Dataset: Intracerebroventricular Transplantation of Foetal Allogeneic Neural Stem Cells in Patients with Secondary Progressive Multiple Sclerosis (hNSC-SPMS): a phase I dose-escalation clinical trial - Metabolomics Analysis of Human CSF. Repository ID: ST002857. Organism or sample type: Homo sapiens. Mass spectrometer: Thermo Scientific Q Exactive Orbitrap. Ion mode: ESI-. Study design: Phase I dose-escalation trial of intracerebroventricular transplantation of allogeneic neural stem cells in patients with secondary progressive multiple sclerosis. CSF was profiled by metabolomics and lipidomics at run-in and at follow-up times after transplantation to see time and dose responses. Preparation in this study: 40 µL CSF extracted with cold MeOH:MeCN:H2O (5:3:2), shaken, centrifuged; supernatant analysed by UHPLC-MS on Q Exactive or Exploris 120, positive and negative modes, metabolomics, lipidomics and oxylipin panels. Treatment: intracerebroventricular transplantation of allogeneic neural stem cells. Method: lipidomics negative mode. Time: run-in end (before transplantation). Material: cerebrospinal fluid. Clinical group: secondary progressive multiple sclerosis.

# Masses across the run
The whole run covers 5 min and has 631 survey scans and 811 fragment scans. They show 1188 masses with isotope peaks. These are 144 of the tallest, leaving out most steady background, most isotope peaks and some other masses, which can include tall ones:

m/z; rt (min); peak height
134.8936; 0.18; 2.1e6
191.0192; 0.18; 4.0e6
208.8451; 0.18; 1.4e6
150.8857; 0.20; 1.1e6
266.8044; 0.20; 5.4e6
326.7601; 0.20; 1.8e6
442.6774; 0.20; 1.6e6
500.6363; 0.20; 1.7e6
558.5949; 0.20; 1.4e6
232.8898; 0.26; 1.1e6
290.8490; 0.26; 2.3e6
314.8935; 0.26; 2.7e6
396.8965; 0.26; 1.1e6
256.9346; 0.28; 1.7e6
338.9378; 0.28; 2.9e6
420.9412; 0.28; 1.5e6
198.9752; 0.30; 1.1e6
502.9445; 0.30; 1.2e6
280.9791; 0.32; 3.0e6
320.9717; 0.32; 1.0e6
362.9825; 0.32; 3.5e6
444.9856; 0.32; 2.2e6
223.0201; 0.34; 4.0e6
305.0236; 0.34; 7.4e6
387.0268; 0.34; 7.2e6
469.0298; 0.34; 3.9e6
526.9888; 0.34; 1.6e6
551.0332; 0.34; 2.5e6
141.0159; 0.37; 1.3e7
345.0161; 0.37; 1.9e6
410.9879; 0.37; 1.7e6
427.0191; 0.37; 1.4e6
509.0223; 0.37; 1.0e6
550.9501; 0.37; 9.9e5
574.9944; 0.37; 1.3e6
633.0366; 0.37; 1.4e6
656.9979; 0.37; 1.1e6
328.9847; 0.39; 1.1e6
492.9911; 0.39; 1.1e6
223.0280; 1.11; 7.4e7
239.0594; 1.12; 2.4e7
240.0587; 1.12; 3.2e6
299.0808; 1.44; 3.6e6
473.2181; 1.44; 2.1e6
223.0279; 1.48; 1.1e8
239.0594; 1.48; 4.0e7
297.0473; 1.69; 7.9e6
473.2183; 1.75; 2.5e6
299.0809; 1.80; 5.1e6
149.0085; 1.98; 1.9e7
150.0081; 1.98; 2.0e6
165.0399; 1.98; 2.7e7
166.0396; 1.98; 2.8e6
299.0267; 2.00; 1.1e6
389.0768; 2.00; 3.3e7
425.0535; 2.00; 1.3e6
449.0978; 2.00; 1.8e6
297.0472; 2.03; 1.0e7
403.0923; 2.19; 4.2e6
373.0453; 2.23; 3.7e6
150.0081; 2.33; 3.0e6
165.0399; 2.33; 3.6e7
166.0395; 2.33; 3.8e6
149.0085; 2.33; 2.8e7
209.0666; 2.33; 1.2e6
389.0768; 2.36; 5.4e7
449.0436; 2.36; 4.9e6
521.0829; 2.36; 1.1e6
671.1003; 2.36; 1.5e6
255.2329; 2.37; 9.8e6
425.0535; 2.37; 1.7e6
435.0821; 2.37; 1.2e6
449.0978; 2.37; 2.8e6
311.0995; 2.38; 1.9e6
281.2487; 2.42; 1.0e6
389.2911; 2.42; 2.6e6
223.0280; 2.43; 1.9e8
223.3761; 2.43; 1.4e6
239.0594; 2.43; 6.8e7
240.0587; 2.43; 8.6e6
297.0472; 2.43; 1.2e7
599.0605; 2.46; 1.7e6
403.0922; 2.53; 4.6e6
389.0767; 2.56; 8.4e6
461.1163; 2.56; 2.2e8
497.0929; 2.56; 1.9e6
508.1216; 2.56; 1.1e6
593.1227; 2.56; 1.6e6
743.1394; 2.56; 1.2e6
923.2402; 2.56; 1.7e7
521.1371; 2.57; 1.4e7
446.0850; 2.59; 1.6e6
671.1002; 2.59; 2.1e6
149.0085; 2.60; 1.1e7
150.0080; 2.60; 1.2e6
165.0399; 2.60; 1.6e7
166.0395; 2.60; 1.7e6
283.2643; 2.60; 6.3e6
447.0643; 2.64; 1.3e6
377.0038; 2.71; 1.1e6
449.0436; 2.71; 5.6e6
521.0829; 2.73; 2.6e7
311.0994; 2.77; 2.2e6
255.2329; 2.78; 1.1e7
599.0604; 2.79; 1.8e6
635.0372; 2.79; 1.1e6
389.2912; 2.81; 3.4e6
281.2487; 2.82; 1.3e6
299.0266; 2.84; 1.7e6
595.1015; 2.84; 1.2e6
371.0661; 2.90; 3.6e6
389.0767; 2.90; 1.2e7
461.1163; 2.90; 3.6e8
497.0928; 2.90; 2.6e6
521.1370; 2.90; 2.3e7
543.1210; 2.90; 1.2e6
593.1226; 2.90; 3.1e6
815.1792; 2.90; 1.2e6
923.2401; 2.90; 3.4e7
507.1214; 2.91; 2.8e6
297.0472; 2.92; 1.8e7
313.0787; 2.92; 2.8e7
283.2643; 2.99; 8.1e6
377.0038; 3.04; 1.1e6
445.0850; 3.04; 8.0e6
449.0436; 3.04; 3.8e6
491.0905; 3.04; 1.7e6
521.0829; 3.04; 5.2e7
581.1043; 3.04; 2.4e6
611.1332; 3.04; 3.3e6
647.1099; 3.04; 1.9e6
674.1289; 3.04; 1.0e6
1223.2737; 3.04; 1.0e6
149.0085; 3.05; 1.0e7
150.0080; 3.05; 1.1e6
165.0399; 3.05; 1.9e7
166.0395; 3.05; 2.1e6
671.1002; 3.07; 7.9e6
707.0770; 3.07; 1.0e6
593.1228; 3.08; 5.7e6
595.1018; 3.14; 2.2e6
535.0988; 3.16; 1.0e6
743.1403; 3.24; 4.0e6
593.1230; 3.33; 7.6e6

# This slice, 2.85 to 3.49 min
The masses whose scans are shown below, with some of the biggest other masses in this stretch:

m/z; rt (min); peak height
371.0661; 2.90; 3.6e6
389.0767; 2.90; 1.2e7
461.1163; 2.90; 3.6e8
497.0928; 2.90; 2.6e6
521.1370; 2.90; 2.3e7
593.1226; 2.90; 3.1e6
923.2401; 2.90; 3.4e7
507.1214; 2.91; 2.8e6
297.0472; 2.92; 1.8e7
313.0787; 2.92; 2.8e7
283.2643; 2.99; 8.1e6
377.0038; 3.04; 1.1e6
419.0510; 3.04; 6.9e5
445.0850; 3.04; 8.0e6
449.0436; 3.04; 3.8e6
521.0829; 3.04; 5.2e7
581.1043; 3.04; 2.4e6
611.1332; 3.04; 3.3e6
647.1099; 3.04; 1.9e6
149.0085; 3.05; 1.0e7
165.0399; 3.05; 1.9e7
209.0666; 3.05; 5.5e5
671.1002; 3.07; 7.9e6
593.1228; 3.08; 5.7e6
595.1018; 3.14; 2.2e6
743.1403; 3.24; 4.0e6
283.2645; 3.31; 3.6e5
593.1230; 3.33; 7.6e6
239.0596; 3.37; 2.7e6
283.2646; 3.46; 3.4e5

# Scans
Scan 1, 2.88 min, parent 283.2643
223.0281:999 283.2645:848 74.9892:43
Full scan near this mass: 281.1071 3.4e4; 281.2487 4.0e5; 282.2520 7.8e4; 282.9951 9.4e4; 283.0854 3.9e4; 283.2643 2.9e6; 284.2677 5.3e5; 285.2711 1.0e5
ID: Ion formula probably C18H35O2-. Much of the strong signal is not assigned to this ion.

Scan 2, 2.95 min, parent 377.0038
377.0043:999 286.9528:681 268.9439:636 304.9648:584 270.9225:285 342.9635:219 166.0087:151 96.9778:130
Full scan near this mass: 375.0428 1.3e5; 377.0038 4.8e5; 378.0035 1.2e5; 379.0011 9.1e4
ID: Reads as inorganic or metal-containing ion. (p = 0.80)

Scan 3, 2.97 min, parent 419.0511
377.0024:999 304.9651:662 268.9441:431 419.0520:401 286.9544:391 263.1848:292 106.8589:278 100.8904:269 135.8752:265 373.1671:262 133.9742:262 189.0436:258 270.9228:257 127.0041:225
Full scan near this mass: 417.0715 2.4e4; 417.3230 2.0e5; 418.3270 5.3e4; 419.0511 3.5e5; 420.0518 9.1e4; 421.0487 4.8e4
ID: Reads as inorganic or metal-containing ion. (p = 0.65)

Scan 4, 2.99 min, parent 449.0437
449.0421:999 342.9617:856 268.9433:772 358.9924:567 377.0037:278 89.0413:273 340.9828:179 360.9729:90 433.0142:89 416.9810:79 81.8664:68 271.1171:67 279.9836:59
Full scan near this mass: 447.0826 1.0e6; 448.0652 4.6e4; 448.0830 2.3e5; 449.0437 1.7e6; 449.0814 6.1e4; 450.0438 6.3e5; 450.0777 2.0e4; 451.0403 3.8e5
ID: Reads as inorganic or metal-containing ion. This scan alone may not settle the call. (p = 0.78)

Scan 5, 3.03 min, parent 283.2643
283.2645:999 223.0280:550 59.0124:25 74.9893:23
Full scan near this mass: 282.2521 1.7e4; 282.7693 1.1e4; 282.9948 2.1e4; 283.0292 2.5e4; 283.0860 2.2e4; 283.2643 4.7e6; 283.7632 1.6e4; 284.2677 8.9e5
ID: Ion formula probably C18H35O2-.

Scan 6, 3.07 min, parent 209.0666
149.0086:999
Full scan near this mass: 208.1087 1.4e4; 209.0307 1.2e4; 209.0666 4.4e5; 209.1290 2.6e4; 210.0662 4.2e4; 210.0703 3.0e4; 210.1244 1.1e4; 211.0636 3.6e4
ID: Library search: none. Ranked ion formulas (unconfirmed): C6H8F3N4O- 0.78.

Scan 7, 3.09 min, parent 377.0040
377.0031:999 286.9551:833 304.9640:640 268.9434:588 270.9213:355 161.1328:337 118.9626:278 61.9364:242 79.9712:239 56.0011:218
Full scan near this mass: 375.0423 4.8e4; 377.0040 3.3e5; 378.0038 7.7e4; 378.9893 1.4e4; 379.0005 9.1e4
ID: Reads as inorganic or metal-containing ion. (p = 0.80)

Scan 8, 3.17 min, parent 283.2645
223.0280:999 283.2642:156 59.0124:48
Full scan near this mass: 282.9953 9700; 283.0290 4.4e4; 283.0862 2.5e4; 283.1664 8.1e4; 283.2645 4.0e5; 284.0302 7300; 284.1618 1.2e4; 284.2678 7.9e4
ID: Ion formula probably C18H35O2-. Much of the strong signal is not assigned to this ion.

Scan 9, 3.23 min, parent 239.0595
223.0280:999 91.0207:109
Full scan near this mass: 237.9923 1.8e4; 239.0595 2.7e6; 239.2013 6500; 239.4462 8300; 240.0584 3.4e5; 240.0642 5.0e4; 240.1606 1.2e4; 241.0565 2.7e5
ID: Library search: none. Ranked ion formulas (unconfirmed): C8H15O6S- 0.23.

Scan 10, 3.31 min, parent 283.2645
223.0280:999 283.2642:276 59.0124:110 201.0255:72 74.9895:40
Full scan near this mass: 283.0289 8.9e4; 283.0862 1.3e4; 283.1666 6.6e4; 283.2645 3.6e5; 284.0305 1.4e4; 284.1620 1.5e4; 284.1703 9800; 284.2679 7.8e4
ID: Ion formula probably C18H35O2-. Much of the strong signal is not assigned to this ion.

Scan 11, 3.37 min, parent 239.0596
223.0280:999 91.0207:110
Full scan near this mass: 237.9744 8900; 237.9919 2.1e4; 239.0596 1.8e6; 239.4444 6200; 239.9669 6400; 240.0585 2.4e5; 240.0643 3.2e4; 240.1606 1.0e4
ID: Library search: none. Ranked ion formulas (unconfirmed): C8H15O6S- 0.24; C11H12ClN2O2- 0.17.

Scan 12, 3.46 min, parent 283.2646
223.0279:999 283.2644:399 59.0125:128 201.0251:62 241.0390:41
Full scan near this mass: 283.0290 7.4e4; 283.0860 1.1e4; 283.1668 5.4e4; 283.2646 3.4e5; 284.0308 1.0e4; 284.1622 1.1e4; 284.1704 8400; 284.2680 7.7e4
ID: Ion formula probably C18H35O2-. Much of the strong signal is not assigned to this ion.

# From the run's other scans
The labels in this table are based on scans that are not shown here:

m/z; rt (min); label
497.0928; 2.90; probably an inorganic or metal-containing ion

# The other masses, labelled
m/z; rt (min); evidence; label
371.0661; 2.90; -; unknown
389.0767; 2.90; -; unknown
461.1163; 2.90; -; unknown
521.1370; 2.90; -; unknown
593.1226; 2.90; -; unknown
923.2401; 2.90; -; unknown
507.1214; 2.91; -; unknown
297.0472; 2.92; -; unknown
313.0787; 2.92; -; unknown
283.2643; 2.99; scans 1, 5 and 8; tentatively C18H35O2- (the spectrum may be mixed)
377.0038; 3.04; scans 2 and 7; probably an inorganic or metal-containing ion
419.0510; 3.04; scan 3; probably an inorganic or metal-containing ion
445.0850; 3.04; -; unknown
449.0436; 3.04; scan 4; probably an inorganic or metal-containing ion
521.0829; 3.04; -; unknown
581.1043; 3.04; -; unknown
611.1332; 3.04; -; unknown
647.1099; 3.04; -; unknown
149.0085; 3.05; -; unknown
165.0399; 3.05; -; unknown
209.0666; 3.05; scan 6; unknown
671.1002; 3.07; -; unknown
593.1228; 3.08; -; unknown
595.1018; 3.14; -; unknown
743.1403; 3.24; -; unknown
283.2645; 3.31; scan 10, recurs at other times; tentatively C18H35O2- (the spectrum may be mixed) (perhaps background, or a peak's tail)
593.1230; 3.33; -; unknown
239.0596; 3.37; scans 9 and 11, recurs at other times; unknown (perhaps background, or a peak's tail)
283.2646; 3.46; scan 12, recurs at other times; tentatively C18H35O2- (the spectrum may be mixed) (perhaps background, or a peak's tail)